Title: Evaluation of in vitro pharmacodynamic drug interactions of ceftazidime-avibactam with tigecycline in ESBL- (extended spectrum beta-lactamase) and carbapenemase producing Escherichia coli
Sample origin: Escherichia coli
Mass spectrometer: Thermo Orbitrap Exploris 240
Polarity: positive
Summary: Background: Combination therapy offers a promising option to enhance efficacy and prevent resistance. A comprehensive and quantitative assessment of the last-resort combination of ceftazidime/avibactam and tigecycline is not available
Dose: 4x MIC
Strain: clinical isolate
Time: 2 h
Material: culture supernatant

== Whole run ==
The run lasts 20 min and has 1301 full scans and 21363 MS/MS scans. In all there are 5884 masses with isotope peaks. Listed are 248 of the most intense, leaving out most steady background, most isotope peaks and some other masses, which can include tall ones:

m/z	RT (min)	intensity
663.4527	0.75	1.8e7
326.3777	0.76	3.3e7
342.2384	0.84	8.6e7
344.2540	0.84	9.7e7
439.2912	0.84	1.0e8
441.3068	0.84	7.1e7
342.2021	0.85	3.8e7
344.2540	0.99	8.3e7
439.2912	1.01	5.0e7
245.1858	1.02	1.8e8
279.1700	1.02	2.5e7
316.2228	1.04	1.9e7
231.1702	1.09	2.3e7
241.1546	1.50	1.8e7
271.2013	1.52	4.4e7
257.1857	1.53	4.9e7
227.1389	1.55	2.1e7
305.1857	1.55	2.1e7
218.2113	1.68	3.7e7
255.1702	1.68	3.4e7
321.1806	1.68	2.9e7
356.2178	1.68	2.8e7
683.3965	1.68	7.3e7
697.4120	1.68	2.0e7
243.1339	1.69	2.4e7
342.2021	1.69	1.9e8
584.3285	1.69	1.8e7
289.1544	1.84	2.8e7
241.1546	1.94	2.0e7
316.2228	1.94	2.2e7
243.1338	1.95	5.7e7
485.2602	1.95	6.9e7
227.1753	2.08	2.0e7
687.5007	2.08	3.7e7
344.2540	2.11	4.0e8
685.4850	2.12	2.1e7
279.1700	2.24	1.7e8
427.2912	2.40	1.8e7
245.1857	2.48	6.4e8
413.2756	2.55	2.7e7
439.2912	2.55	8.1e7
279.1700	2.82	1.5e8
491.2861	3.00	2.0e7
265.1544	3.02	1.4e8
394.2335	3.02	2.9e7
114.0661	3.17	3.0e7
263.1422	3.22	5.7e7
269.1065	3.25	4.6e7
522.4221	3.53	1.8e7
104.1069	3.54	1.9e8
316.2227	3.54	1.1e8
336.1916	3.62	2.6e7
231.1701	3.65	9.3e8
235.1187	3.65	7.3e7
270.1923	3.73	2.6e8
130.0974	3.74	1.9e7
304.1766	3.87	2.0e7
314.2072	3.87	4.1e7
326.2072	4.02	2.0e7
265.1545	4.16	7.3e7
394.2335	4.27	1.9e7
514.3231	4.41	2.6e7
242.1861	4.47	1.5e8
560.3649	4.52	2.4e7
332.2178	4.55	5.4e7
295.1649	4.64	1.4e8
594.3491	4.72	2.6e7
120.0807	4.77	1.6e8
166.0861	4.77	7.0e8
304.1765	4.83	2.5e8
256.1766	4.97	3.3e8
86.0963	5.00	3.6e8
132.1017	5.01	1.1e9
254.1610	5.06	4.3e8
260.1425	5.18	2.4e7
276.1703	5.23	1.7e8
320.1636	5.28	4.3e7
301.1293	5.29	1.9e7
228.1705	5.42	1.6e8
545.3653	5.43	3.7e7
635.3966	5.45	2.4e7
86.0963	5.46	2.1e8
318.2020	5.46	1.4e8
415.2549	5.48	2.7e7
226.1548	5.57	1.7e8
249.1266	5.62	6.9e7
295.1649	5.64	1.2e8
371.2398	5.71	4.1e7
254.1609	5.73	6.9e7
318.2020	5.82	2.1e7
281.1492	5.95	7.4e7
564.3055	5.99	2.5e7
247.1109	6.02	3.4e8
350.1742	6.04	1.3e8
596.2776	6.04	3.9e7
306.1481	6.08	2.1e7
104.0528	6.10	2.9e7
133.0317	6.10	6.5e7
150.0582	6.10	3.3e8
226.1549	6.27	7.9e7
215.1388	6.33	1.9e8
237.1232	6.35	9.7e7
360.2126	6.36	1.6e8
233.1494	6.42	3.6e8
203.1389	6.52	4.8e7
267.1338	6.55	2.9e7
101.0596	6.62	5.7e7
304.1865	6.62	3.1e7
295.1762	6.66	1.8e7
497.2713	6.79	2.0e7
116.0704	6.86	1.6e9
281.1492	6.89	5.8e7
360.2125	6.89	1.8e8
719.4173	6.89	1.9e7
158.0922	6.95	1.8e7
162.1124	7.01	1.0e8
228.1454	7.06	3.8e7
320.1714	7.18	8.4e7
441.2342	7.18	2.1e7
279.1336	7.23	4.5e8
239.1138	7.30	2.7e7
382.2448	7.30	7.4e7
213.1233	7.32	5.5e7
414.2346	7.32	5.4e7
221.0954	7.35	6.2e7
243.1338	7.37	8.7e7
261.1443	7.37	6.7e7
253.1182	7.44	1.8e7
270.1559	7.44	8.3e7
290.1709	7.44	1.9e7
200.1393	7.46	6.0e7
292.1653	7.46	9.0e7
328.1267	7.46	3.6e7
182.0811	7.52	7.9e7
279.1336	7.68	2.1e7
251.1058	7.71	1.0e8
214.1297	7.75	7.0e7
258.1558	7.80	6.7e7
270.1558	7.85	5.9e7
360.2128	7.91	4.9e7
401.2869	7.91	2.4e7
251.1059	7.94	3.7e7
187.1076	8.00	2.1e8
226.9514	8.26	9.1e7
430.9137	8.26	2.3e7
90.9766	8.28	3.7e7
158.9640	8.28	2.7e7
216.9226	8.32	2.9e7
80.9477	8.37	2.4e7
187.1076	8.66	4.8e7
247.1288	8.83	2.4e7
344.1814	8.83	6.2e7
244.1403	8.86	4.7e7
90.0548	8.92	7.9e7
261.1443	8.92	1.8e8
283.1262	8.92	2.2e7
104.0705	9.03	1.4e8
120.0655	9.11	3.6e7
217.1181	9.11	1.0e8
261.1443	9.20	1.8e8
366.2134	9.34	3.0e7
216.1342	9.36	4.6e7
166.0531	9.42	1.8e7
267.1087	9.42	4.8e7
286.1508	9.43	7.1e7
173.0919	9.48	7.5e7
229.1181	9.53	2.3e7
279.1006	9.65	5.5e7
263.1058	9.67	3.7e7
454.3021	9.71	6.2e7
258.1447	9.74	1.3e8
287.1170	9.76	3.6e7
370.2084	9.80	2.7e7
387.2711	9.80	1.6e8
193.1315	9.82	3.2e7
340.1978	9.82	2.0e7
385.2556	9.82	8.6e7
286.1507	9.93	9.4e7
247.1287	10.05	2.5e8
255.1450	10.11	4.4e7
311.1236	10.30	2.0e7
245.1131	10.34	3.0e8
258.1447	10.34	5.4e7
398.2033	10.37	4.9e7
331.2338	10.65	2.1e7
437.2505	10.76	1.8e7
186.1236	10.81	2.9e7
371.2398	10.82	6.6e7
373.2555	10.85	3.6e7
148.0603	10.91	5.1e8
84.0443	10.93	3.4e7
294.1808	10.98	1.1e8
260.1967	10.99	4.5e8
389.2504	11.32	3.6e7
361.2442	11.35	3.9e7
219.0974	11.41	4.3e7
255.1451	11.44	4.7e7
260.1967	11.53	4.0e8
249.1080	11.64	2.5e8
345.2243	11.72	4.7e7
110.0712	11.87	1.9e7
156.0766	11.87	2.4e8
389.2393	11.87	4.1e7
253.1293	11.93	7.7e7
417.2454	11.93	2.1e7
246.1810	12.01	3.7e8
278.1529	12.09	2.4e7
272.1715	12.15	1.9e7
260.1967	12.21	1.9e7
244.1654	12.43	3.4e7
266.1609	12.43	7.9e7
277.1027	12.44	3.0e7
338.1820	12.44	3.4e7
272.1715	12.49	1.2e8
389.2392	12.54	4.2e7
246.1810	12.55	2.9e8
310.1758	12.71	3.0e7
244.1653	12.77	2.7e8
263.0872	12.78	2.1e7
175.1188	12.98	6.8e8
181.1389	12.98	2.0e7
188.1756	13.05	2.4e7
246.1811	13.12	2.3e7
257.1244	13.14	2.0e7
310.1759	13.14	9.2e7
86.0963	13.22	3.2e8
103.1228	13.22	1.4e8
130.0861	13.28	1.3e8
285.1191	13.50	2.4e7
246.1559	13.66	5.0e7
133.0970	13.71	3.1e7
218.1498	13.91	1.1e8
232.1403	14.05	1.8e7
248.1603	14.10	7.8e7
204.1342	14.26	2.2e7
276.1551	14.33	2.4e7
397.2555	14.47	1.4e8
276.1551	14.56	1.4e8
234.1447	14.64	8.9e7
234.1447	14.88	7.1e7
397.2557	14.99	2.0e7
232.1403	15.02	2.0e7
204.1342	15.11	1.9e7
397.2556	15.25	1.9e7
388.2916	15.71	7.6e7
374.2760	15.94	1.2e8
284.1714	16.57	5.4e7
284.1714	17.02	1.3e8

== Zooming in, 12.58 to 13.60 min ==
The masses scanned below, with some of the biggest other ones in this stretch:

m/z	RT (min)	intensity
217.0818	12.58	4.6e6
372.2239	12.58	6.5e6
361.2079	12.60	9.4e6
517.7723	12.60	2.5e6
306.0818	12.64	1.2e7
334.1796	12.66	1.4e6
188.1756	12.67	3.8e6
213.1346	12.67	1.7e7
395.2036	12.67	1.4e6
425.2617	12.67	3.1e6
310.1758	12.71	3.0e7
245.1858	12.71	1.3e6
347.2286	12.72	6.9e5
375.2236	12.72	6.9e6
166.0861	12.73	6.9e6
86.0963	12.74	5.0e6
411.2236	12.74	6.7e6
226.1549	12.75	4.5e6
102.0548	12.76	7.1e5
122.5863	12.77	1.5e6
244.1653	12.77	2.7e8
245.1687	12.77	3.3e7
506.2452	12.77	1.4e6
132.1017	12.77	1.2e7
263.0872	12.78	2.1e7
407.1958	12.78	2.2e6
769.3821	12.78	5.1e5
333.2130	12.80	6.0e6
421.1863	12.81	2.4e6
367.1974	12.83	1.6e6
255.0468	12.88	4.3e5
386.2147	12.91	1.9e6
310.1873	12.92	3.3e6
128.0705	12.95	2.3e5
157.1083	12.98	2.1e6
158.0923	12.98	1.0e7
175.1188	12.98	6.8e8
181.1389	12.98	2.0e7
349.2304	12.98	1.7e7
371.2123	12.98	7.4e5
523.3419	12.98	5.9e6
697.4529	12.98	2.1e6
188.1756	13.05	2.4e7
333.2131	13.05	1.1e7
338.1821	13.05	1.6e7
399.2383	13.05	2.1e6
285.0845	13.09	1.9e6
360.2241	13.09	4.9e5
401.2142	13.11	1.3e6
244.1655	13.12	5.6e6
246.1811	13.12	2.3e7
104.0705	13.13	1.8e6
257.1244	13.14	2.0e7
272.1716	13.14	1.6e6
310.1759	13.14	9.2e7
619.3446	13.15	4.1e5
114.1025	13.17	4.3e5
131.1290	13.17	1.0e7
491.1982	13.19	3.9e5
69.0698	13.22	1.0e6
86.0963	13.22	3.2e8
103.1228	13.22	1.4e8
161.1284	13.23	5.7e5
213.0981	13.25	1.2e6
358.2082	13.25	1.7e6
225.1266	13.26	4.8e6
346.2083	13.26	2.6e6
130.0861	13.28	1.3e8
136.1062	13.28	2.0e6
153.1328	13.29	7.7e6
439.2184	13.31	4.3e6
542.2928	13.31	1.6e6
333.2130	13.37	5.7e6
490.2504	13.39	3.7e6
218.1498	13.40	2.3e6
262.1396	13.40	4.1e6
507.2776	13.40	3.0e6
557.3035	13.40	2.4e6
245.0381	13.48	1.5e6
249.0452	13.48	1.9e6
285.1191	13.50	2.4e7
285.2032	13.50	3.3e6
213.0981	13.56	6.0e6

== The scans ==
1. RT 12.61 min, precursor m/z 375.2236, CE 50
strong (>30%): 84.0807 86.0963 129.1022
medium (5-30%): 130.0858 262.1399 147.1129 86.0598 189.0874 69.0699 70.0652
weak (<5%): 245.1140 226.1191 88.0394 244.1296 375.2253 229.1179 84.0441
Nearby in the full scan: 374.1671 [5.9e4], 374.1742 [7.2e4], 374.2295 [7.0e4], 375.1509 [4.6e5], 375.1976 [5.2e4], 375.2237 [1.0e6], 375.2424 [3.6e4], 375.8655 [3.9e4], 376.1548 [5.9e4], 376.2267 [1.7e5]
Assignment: Likely formula C16H30N4O6 ([M+H]+, ion C16H31N4O6+).
Annotated peaks:
- m/z 69.0699 C5H9+
- m/z 70.0652 C4H8N+
- m/z 84.0807 C5H10N+
- m/z 86.0598 C4H8NO+
- m/z 86.0963 C5H12N+
- m/z 88.0394 C3H6NO2+
- m/z 129.1022 C6H13N2O+
- m/z 130.0858 C6H12NO2+
- m/z 147.1129 C6H15N2O2+
- m/z 189.0874 C7H13N2O4+ (C9H18N2O2 lost)
- m/z 226.1191 C10H16N3O3+ (C6H15NO3 lost)
- m/z 245.1140 C10H17N2O5+ (C6H14N2O lost)
- m/z 262.1399 C10H20N3O5+ (C6H11NO lost)
- m/z 375.2253 C16H31N4O6+ (precursor)
Candidates for C16H30N4O6 [M+H]+, with the chance of each:
- isoleucylaspartyllysine, CCC(C)C(N)C(=O)NC(CC(=O)O)C(=O)NC(CCCCN)C(=O)O (0.24)
- leucylaspartyllysine, CC(C)CC(N)C(=O)NC(CC(=O)O)C(=O)NC(CCCCN)C(=O)O (0.07)
- not listed (0.69)

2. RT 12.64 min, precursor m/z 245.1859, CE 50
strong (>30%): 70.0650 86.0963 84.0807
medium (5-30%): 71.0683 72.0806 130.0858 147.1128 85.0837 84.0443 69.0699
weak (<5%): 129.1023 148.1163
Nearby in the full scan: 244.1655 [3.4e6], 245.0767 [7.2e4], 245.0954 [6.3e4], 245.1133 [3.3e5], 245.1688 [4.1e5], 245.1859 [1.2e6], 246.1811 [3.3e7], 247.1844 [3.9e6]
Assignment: Ion formula C12H25N2O3+; adduct and structure open. Likely class: Carboxylic acids and derivatives. This scan alone may not settle the call.
Annotated peaks:
- m/z 69.0699 C5H9+ (C7H16N2O3 lost)
- m/z 70.0650 C4H8N+ (C8H17NO3 lost)
- m/z 72.0806 C4H10N+ (C8H15NO3 lost)
- m/z 84.0443 C4H6NO+ (C8H19NO2 lost)
- m/z 84.0807 C5H10N+ (C7H15NO3 lost)
- m/z 86.0963 C5H12N+ (C7H13NO3 lost)
- m/z 129.1023 C6H13N2O+ (C6H12O2 lost)
- m/z 130.0858 C6H12NO2+ (C6H13NO lost)
- m/z 147.1128 C6H15N2O2+ (C6H10O lost)
Candidates for C12H24N2O3 [M+H]+, with the chance of each:
- 6-amino-2-(hexanoylamino)hexanoic acid, CCCCCC(=O)NC(CCCCN)C(=O)O (0.10)
- Ornithine-C7:0, CCCCCCC(=O)NC(CCCN)C(=O)O (0.04)
- not listed (0.86)

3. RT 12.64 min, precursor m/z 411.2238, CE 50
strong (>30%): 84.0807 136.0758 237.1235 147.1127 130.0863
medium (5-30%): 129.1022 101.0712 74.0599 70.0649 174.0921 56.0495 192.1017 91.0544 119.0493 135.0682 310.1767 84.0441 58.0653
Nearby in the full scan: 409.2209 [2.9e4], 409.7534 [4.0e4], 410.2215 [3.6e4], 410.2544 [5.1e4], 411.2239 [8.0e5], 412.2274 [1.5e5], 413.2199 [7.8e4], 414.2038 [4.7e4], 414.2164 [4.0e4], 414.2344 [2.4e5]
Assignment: [M+H]+ of C19H30N4O6; probably Thr-Tyr-Lys, CC(O)C(N)C(=O)NC(Cc1ccc(O)cc1)C(=O)NC(CCCCN)C(=O)O or a near isomer.
Annotated peaks:
- m/z 56.0495 C3H6N+
- m/z 58.0653 C3H8N+
- m/z 70.0649 C4H8N+
- m/z 74.0599 C3H8NO+
- m/z 84.0441 C4H6NO+
- m/z 84.0807 C5H10N+
- m/z 91.0544 C7H7+
- m/z 101.0712 C4H9N2O+
- m/z 119.0493 C8H7O+
- m/z 129.1022 C6H13N2O+
- m/z 130.0863 C6H12NO2+
- m/z 135.0682 C8H9NO+•
- m/z 136.0758 C8H10NO+
- m/z 147.1127 C6H15N2O2+
- m/z 174.0921 C11H12NO+
- m/z 192.1017 C11H14NO2+
- m/z 237.1235 C12H17N2O3+ (C7H14N2O3 lost)
- m/z 310.1767 C15H24N3O4+ (C4H7NO2 lost)

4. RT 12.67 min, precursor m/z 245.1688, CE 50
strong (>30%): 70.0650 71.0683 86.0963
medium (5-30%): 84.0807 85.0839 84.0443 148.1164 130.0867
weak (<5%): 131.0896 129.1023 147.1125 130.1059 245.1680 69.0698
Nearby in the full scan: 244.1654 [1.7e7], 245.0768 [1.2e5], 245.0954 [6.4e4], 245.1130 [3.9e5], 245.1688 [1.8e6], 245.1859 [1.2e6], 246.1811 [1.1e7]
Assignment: Likely formula C11H21N3O3 ([M+H]+, ion C11H22N3O3+). Likely class: Carboxylic acids and derivatives. The selected precursor is its M+1 isotope peak. The spectrum may be mixed.

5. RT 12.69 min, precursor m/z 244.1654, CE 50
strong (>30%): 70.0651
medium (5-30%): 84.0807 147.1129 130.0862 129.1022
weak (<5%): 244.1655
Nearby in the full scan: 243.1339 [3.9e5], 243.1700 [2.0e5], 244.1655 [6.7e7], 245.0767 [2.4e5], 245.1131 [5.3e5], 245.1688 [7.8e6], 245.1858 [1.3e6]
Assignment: Ion formula C11H22N3O3+; adduct and structure open.
Annotated peaks:
- m/z 70.0651 C4H8N+ (C7H14N2O3 lost)
- m/z 84.0807 C5H10N+ (C6H12N2O3 lost)
- m/z 129.1022 C6H13N2O+ (C5H9NO2 lost)
- m/z 130.0862 C6H12NO2+ (C5H10N2O lost)
- m/z 147.1129 C6H15N2O2+ (C5H7NO lost)
- m/z 244.1655 C11H22N3O3+ (precursor)

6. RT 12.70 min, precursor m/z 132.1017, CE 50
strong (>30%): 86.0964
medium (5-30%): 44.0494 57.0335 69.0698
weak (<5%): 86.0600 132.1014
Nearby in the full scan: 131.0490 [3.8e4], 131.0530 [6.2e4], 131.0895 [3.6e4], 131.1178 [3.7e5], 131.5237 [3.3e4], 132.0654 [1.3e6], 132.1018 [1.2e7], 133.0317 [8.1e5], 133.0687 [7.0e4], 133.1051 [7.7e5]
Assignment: C6H13NO2, [M+H]+: Leucine or an isomer (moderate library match). CC(C)CC(N)C(=O)O Ambiguous: Norleucine (CCCCC(N)C(=O)O) fits too.
Annotated peaks:
- m/z 44.0494 C2H6N+ (C4H8O2 lost)
- m/z 69.0698 C5H9+ (CH5NO2 lost)
- m/z 86.0964 C5H12N+ (CH2O2 lost)
- m/z 132.1014 C6H14NO2+ (precursor)

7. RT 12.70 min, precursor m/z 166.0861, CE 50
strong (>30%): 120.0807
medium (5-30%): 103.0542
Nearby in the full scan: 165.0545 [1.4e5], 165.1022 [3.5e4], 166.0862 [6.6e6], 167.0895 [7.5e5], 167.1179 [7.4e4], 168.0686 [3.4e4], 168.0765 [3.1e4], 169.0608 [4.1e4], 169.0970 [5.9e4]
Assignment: C9H11NO2, seen as [M+H]+. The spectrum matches Phenylalanine, C(N)(Cc1ccccc1)C(=O)O (MSI level 2).
Annotated peaks:
- m/z 103.0542 C8H7+ (CH5NO2 lost)
- m/z 120.0807 C8H10N+ (CH2O2 lost)

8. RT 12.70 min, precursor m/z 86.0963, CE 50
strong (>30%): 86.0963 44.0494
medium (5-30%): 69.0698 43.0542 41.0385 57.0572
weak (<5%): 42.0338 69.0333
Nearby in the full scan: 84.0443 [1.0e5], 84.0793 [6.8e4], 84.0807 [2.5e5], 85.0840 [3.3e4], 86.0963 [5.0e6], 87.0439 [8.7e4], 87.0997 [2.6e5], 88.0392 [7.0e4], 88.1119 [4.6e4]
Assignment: Ion formula C5H12N+; adduct and structure open. May be an in-source fragment.
Annotated peaks:
- m/z 41.0385 C3H5+ (C2H7N lost)
- m/z 42.0338 C2H4N+ (C3H8 lost)
- m/z 43.0542 C3H7+ (C2H5N lost)
- m/z 44.0494 C2H6N+ (C3H6 lost)
- m/z 69.0698 C5H9+ (NH3 lost)
- m/z 86.0963 C5H12N+ (precursor)

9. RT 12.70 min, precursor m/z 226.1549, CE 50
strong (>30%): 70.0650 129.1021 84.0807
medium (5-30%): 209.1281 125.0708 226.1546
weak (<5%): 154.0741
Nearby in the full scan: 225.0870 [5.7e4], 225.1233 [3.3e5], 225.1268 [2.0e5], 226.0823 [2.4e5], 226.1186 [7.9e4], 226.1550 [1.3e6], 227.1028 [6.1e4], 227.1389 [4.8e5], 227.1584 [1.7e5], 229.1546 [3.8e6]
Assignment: Ion formula C11H20N3O2+; adduct and structure open. Likely class: Carboxylic acids and derivatives.
Annotated peaks:
- m/z 70.0650 C4H8N+ (C7H12N2O2 lost)
- m/z 84.0807 C5H10N+ (C6H10N2O2 lost)
- m/z 125.0708 C6H9N2O+ (C5H11NO lost)
- m/z 129.1021 C6H13N2O+ (C5H7NO lost)
- m/z 209.1281 C11H17N2O2+ (NH3 lost)
- m/z 226.1546 C11H20N3O2+ (precursor)

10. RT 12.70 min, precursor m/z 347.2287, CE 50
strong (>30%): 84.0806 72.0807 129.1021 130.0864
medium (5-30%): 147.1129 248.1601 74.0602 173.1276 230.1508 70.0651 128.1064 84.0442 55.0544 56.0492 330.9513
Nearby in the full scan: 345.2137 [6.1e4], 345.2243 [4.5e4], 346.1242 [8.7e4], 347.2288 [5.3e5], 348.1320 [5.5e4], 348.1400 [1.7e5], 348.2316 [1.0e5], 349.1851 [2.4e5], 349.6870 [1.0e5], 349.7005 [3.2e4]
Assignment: Likely formula C15H30N4O5 ([M+H]+, ion C15H31N4O5+). Likely class: Polypeptides.
Annotated peaks:
- m/z 55.0544 C4H7+
- m/z 56.0492 C3H6N+
- m/z 70.0651 C4H8N+
- m/z 72.0807 C4H10N+
- m/z 74.0602 C3H8NO+
- m/z 84.0442 C4H6NO+
- m/z 84.0806 C5H10N+
- m/z 128.1064 C7H14NO+
- m/z 129.1021 C6H13N2O+
- m/z 130.0864 C6H12NO2+
- m/z 147.1129 C6H15N2O2+
- m/z 173.1276 C8H17N2O2+ (C7H14N2O3 lost)
- m/z 248.1601 C10H22N3O4+ (C5H9NO lost)
Candidates for C15H30N4O5 [M+H]+, with the chance of each:
- threonylvalyllysine, CC(C)C(NC(=O)C(N)C(C)O)C(=O)NC(CCCCN)C(=O)O (0.49)
- not listed (0.51)

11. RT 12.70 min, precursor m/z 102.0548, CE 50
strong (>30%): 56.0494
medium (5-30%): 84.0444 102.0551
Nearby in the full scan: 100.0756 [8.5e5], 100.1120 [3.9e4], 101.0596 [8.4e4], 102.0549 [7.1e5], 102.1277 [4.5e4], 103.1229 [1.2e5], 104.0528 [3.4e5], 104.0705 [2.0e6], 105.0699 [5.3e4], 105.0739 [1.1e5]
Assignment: Ion formula C4H8NO2+; adduct and structure open. May be an in-source fragment.
Annotated peaks:
- m/z 56.0494 C3H6N+ (CH2O2 lost)
- m/z 84.0444 C4H6NO+ (H2O lost)
- m/z 102.0551 C4H8NO2+ (precursor)

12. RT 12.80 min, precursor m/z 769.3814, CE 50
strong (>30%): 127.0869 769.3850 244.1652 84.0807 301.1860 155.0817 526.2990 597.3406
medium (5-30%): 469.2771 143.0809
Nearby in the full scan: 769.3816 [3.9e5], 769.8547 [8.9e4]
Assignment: Fragments with one fitting formula: 155.0817 C7H11N2O2+, 127.0869 C6H11N2O+, 84.0807 C5H10N+. Commonly read as 84.0807 (lysine or pipecolate immonium), though other structures fit.

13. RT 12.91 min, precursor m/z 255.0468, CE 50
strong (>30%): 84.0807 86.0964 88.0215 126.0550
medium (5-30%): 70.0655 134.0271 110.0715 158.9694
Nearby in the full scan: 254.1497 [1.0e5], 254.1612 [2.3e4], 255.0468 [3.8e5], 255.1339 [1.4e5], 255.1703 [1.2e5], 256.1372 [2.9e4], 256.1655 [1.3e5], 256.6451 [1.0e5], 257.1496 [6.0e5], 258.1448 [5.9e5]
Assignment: Likely formula C7H14N2O4S2 ([M+H]+, ion C7H15N2O4S2+). Likely class: Carboxylic acids and derivatives.
Annotated peaks:
- m/z 70.0655 C4H8N+ (C3H7NO4S2 lost)
- m/z 84.0807 C5H10N+ (C2H5NO4S2 lost)
- m/z 86.0964 C5H12N+ (C2H3NO4S2 lost)
- m/z 88.0215 C3H6NS+ (C4H9NO4S lost)
- m/z 126.0550 C6H8NO2+
- m/z 134.0271 C4H8NO2S+ (C3H7NO2S lost)
Candidates for C7H14N2O4S2 [M+H]+, with the chance of each:
- Djenkolic Acid, NC(CSCSCC(N)C(=O)O)C(=O)O (0.46)
- NC(CCSSCC(N)C(=O)O)C(=O)O (0.07)
- not listed (0.47)

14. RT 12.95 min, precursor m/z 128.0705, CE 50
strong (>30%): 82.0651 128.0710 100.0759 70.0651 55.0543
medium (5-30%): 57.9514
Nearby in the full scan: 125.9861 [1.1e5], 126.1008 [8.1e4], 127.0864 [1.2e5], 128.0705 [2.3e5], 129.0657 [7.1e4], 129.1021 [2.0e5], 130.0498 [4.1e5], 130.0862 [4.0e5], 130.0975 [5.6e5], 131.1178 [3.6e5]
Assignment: Likely formula C6H9NO2 ([M+H]+, ion C6H10NO2+).
Annotated peaks:
- m/z 55.0543 C4H7+ (C2H3NO2 lost)
- m/z 70.0651 C4H8N+ (C2H2O2 lost)
- m/z 82.0651 C5H8N+ (CH2O2 lost)
- m/z 100.0759 C5H10NO+ (CO lost)
- m/z 128.0710 C6H10NO2+ (precursor)

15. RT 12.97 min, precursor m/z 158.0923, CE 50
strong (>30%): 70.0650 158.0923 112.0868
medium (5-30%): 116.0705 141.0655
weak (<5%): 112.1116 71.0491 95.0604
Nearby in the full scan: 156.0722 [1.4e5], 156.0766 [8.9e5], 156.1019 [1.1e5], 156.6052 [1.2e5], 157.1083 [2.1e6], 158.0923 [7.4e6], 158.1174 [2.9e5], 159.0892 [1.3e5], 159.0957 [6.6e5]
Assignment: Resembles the [M+H]+ spectrum of Arginine (N=C(N)NCCCC(N)C(=O)O, m/z 175.1190); the precursor differs by -H3N. That gives C6H12N3O2+. Treat the relationship as a lead only.
Annotated peaks:
- m/z 70.0650 C4H8N+ (C2H4N2O2 lost)
- m/z 71.0491 C4H7O+ (C2H5N3O lost)
- m/z 95.0604 C5H7N2+ (CH5NO2 lost)
- m/z 112.0868 C5H10N3+ (CH2O2 lost)
- m/z 116.0705 C5H10NO2+ (CH2N2 lost)
- m/z 141.0655 C6H9N2O2+ (NH3 lost)
- m/z 158.0923 C6H12N3O2+ (precursor)

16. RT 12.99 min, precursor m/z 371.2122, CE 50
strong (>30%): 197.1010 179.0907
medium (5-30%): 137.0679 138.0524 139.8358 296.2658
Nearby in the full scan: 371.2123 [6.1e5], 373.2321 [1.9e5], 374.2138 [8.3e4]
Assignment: Ion formula C12H28N8NaO4+; adduct and structure open. Likely class: Carboxylic acids and derivatives.
Annotated peaks:
- m/z 137.0679 C5H10N2NaO+
- m/z 179.0907 C6H12N4NaO+ (C6H16N4O3 lost)
- m/z 197.1010 C6H14N4NaO2+ (C6H14N4O2 lost)

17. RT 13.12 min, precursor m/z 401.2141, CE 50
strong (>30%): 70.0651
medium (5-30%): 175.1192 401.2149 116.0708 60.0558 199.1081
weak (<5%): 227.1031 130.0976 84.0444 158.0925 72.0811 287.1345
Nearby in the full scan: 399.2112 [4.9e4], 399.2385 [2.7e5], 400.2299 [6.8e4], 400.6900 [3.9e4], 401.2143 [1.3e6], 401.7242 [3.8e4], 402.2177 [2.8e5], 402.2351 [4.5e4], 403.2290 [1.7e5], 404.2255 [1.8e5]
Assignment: Likely formula C16H28N6O6 ([M+H]+, ion C16H29N6O6+).
Annotated peaks:
- m/z 70.0651 C4H8N+
- m/z 84.0444 C4H6NO+
- m/z 116.0708 C5H10NO2+
- m/z 130.0976 C5H12N3O+
- m/z 175.1192 C6H15N4O2+
- m/z 199.1081 C9H15N2O3+
- m/z 227.1031 C10H15N2O4+ (C6H14N4O2 lost)
- m/z 401.2149 C16H29N6O6+ (precursor)

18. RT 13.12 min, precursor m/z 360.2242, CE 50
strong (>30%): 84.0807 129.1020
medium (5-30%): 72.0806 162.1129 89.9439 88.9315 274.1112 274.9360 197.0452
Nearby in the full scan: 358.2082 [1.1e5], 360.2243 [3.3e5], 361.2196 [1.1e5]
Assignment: Likely formula C15H29N5O5 ([M+H]+, ion C15H30N5O5+).
Annotated peaks:
- m/z 72.0806 C4H10N+
- m/z 84.0807 C5H10N+
- m/z 129.1020 C6H13N2O+
- m/z 162.1129 C7H16NO3+ (C8H14N4O2 lost)

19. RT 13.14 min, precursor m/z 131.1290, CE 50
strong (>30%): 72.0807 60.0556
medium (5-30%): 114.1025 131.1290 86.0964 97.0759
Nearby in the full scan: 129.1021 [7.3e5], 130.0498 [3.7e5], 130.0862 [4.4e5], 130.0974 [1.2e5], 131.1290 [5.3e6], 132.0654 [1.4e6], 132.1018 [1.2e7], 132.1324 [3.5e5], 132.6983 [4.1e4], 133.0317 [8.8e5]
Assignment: [M+H]+ of C5H14N4: Agmatine, N=C(N)NCCCCN.
Annotated peaks:
- m/z 72.0807 C4H10N+ (piece *CCCCN)
- m/z 114.1025 C5H12N3+ (NH3 lost)
- m/z 131.1290 C5H15N4+ (precursor)
Candidates for C5H14N4 [M+H]+, with the chance of each:
- Agmatine, N=C(N)NCCCCN (0.95)
- not listed (0.05)

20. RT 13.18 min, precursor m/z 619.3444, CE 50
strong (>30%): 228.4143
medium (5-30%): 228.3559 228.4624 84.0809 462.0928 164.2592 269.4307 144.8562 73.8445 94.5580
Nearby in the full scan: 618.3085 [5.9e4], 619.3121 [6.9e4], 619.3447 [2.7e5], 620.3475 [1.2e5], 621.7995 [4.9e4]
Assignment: Ion formula probably C30H47N6O8+. Another ion of the same compound would help confirm this. Much of the strong signal is not assigned to this ion.

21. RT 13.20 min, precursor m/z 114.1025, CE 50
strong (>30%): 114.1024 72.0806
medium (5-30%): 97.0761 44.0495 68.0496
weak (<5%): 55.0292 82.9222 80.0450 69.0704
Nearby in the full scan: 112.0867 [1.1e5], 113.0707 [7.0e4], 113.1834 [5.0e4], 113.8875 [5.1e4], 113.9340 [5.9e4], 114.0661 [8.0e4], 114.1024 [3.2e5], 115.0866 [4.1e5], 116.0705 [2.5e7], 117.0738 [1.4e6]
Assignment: Appears at about the same time as scan 19, and together they fit one molecule, C5H14N4, as [M+H]+ there and [M+H-NH3]+ here. That would make the ion C5H12N3+.
Annotated peaks:
- m/z 44.0495 C2H6N+ (C3H6N2 lost)
- m/z 55.0292 C2H3N2+ (C3H9N lost)
- m/z 68.0496 C4H6N+ (CH6N2 lost)
- m/z 72.0806 C4H10N+ (CH2N2 lost)
- m/z 97.0761 C5H9N2+ (NH3 lost)
- m/z 114.1024 C5H12N3+ (precursor)

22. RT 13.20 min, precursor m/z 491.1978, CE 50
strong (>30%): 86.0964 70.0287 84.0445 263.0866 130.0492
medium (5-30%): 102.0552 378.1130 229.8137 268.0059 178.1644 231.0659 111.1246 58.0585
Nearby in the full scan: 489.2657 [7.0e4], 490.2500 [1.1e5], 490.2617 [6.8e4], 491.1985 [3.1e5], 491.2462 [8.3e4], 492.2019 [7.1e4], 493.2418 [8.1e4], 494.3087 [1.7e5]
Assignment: Ranked ion formulas (unconfirmed): C19H31N4O11+ 0.45. Fragments with one fitting formula: 102.0552 C4H8NO2+, 86.0964 C5H12N+, 84.0445 C4H6NO+, 70.0287 C3H4NO+. Commonly read as 86.0964 (leucine or isoleucine immonium), 84.0445 (glutamate or glutamine fragment), though other structures fit.

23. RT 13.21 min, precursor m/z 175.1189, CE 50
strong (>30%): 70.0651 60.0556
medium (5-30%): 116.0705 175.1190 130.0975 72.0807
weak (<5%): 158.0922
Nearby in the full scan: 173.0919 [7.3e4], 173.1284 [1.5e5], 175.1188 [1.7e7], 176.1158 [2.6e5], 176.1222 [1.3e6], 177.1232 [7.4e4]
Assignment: [M+H]+ of Arginine (C6H14N4O2); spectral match. N=C(N)NCCCC(N)C(=O)O. (Organic acids and derivatives / Carboxylic acids and derivatives).
Annotated peaks:
- m/z 70.0651 C4H8N+ (C2H7N3O2 lost)
- m/z 72.0807 C4H10N+ (C2H5N3O2 lost)
- m/z 116.0705 C5H10NO2+ (piece *CCCC(N)C(=O)O)
- m/z 130.0975 C5H12N3O+ (CH3NO lost)
- m/z 158.0922 C6H12N3O2+ (NH3 lost)
- m/z 175.1190 C6H15N4O2+ (precursor)

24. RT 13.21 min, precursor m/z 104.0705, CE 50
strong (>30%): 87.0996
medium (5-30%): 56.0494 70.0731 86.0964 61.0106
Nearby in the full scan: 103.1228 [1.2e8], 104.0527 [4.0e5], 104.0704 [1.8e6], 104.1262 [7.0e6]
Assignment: Likely formula C4H9NO2 ([M+H]+, ion C4H10NO2+). Much of the strong signal is not assigned to this ion. The spectrum may be mixed.

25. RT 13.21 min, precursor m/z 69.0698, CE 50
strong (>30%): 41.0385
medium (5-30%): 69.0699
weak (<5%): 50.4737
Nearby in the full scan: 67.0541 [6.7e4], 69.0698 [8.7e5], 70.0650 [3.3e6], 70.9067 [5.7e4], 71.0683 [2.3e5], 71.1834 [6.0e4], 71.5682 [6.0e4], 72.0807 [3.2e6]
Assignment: Ion formula probably C5H9+. May be an in-source fragment.
Annotated peaks:
- m/z 41.0385 C3H5+ (C2H4 lost)
- m/z 69.0699 C5H9+ (precursor)

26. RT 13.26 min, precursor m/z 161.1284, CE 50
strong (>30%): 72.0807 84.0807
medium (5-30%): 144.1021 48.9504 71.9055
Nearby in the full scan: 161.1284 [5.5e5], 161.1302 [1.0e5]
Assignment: Ion formula C7H17N2O2+; adduct and structure open.
Annotated peaks:
- m/z 72.0807 C4H10N+ (C3H7NO2 lost)
- m/z 84.0807 C5H10N+ (C2H7NO2 lost)
- m/z 144.1021 C7H14NO2+ (NH3 lost)

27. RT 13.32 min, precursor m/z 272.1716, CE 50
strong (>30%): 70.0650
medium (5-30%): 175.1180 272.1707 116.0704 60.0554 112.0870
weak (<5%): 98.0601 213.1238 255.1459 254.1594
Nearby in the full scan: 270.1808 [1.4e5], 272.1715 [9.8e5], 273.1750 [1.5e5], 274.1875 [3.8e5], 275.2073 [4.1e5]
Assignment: Likely formula C11H21N5O3 ([M+H]+, ion C11H22N5O3+). Likely class: Carboxylic acids and derivatives.
Annotated peaks:
- m/z 70.0650 C4H8N+
- m/z 98.0601 C5H8NO+ (C6H14N4O2 lost)
- m/z 112.0870 C5H10N3+ (C6H12N2O3 lost)
- m/z 116.0704 C5H10NO2+ (C6H12N4O lost)
- m/z 175.1180 C6H15N4O2+ (C5H7NO lost)
- m/z 213.1238 C10H17N2O3+ (CH5N3 lost)
- m/z 255.1459 C11H19N4O3+ (NH3 lost)
- m/z 272.1707 C11H22N5O3+ (precursor)
Candidates for C11H21N5O3 [M+H]+, with the chance of each:
- NC(N)=NCCCC(N)C(=O)N1CCCC1C(=O)O (0.40)
- Prolylarginine, N=C(N)NCCCC(NC(=O)C1CCCN1)C(=O)O (0.07)
- not listed (0.53)

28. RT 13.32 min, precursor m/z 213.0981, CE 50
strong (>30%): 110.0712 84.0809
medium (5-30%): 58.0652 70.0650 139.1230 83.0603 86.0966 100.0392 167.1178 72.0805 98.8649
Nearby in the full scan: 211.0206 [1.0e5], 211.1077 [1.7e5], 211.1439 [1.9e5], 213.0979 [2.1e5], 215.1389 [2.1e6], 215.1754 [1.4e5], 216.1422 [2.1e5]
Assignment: Likely formula C8H12N4O3 ([M+H]+, ion C8H13N4O3+). Likely class: Carboxylic acids and derivatives.
Annotated peaks:
- m/z 58.0652 C3H8N+ (C5H5N3O3 lost)
- m/z 70.0650 C4H8N+ (C4H5N3O3 lost)
- m/z 72.0805 C4H10N+ (C4H3N3O3 lost)
- m/z 83.0603 C4H7N2+ (C4H6N2O3 lost)
- m/z 84.0809 C5H10N+ (C3H3N3O3 lost)
- m/z 86.0966 C5H12N+ (C3HN3O3 lost)
- m/z 100.0392 C4H6NO2+ (C4H7N3O lost)
- m/z 110.0712 C5H8N3+ (C3H5NO3 lost)
Candidates for C8H12N4O3 [M+H]+, with the chance of each:
- Histidylglycine, NC(Cc1c[nH]cn1)C(=O)NCC(=O)O (0.36)
- not listed (0.64)

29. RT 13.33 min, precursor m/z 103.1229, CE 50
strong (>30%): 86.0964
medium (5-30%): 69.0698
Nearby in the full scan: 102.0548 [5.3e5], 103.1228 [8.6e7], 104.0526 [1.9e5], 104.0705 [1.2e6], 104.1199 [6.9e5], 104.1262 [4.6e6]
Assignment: [M+H]+ of C5H14N2: Cadaverine, NCCCCCN. Likely class: Organonitrogen compounds.
Annotated peaks:
- m/z 86.0964 C5H12N+ (NH3 lost)
Candidates for C5H14N2 [M+H]+, with the chance of each:
- Cadaverine, NCCCCCN (0.91)
- not listed (0.09)

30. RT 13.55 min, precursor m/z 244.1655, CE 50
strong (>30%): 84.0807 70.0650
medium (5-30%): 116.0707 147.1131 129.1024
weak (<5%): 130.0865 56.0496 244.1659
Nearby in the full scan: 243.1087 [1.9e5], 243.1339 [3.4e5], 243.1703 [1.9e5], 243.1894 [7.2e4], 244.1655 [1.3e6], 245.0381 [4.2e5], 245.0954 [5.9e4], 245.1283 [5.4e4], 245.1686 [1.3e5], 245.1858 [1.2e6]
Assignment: C11H21N3O3, [M+H]+: Lysylproline or an isomer (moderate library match). NCCCCC(N)C(=O)N1CCCC1C(=O)O.
Annotated peaks:
- m/z 56.0496 C3H6N+ (C8H16N2O3 lost)
- m/z 70.0650 C4H8N+ (C7H14N2O3 lost)
- m/z 84.0807 C5H10N+ (C6H12N2O3 lost)
- m/z 116.0707 C5H10NO2+ (C6H12N2O lost)
- m/z 129.1024 C6H13N2O+ (C5H9NO2 lost)
- m/z 130.0865 C6H12NO2+ (C5H10N2O lost)
- m/z 147.1131 C6H15N2O2+ (C5H7NO lost)
- m/z 244.1659 C11H22N3O3+ (precursor)

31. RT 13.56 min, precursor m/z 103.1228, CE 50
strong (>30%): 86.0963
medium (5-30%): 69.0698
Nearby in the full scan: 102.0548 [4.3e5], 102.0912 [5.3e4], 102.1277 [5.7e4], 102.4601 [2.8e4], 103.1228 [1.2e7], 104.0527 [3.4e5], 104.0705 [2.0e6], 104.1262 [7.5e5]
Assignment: [M+H]+ of C5H14N2: Cadaverine, NCCCCCN. Likely class: Organonitrogen compounds.
Annotated peaks:
- m/z 86.0963 C5H12N+ (NH3 lost)
Candidates for C5H14N2 [M+H]+, with the chance of each:
- Cadaverine, NCCCCCN (0.91)
- not listed (0.09)

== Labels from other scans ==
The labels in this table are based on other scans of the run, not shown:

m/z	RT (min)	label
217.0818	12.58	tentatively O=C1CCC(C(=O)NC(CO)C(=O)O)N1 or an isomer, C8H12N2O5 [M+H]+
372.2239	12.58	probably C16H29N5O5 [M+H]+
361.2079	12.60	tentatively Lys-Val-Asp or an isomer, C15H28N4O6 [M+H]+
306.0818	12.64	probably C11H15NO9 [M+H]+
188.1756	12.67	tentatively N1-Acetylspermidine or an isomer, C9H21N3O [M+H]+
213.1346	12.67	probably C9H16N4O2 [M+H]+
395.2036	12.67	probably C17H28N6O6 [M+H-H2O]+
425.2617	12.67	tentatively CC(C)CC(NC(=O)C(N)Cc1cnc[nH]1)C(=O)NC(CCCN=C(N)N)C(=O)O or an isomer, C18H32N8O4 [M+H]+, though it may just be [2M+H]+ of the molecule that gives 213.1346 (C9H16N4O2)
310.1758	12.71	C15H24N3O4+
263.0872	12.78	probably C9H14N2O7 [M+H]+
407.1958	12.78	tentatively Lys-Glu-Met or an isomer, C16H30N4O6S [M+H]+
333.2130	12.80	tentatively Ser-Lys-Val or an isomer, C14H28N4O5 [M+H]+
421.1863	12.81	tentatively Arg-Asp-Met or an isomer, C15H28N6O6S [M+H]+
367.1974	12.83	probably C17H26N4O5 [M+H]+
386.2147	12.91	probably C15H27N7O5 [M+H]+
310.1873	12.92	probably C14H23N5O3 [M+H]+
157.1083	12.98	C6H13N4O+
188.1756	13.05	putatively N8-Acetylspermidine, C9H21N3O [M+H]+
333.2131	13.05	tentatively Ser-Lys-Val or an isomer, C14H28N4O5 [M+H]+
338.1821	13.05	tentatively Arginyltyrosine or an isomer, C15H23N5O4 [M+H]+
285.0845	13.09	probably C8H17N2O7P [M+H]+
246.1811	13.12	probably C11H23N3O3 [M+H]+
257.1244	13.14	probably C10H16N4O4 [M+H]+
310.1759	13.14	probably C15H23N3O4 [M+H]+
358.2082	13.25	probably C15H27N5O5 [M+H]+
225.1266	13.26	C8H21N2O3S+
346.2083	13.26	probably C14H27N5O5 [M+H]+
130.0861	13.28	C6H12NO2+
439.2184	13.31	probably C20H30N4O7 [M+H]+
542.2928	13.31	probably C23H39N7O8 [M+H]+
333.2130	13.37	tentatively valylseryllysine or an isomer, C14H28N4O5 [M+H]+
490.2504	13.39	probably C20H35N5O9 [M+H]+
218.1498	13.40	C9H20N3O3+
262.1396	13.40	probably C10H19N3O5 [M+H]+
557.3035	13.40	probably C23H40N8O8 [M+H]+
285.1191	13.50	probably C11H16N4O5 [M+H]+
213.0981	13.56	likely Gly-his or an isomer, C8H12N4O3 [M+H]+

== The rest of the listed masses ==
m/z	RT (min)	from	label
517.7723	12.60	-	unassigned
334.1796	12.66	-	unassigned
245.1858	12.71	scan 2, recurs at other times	probably C12H25N2O3+ (perhaps background, or a peak's tail)
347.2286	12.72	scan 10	probably C15H30N4O5 [M+H]+
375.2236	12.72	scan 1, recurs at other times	probably C16H30N4O6 [M+H]+ (perhaps background, or a peak's tail)
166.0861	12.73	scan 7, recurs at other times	putatively Phenylalanine, C9H11NO2 [M+H]+ (perhaps background, or a peak's tail)
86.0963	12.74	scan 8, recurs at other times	C5H12N+ (perhaps background, or a peak's tail)
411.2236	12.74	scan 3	likely Thr-Tyr-Lys or an isomer, C19H30N4O6 [M+H]+
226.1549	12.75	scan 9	C11H20N3O2+
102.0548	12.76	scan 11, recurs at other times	C4H8NO2+ (perhaps background, or a peak's tail)
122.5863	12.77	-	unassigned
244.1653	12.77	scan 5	C11H22N3O3+
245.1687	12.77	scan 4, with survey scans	probably an isotope peak of 244.1653
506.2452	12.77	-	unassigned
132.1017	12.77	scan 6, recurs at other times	tentatively Leucine or an isomer, C6H13NO2 [M+H]+ (perhaps background, or a peak's tail)
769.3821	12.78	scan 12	unassigned
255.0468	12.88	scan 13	probably C7H14N2O4S2 [M+H]+
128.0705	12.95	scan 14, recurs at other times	probably C6H9NO2 [M+H]+ (perhaps background, or a peak's tail)
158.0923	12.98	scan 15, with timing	probably [M+H-NH3]+ of the molecule that gives 175.1188 (putatively Arginine)
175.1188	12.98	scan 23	putatively Arginine, C6H14N4O2 [M+H]+
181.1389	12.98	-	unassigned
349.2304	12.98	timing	probably [2M+H]+ of the molecule that gives 175.1188 (putatively Arginine)
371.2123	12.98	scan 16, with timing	probably [2M+Na]+ of the molecule that gives 175.1188 (putatively Arginine)
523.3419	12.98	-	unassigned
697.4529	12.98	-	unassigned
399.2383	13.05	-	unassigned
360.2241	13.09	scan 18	probably C15H29N5O5 [M+H]+
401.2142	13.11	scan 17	probably C16H28N6O6 [M+H]+
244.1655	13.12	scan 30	tentatively Lysylproline or an isomer, C11H21N3O3 [M+H]+
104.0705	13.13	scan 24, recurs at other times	probably C4H9NO2 [M+H]+ (the spectrum may be mixed) (perhaps background, or a peak's tail)
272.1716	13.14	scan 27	probably C11H21N5O3 [M+H]+
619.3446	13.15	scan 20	tentatively C30H47N6O8+ (the spectrum may be mixed)
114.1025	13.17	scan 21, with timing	probably [M+H-NH3]+ of the molecule that gives 131.1290 (Agmatine)
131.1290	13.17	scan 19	Agmatine, C5H14N4 [M+H]+
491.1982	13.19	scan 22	unassigned
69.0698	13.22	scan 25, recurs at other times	tentatively C5H9+ (perhaps background, or a peak's tail)
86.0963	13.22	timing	probably [M+H-NH3]+ of the molecule that gives 103.1228 (Cadaverine)
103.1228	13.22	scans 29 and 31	Cadaverine, C5H14N2 [M+H]+
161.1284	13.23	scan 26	C7H17N2O2+
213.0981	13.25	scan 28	probably C8H12N4O3 [M+H]+
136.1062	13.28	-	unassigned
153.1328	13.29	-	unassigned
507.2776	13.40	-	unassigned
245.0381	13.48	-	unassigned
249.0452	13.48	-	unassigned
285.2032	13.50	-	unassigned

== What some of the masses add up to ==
- At 12.98 min, 4 masses probably come from one molecule, putatively Arginine (C6H14N4O2): 175.1188 [M+H]+, 349.2304 [2M+H]+, 371.2123 [2M+Na]+ and 158.0923 [M+H-NH3]+.
- At 13.17 min, 2 masses probably come from one molecule, Agmatine (C5H14N4): 131.1290 [M+H]+ and 114.1025 [M+H-NH3]+.
- At 13.22 min, 2 masses probably come from one molecule, Cadaverine (C5H14N2): 103.1228 [M+H]+ and 86.0963 [M+H-NH3]+.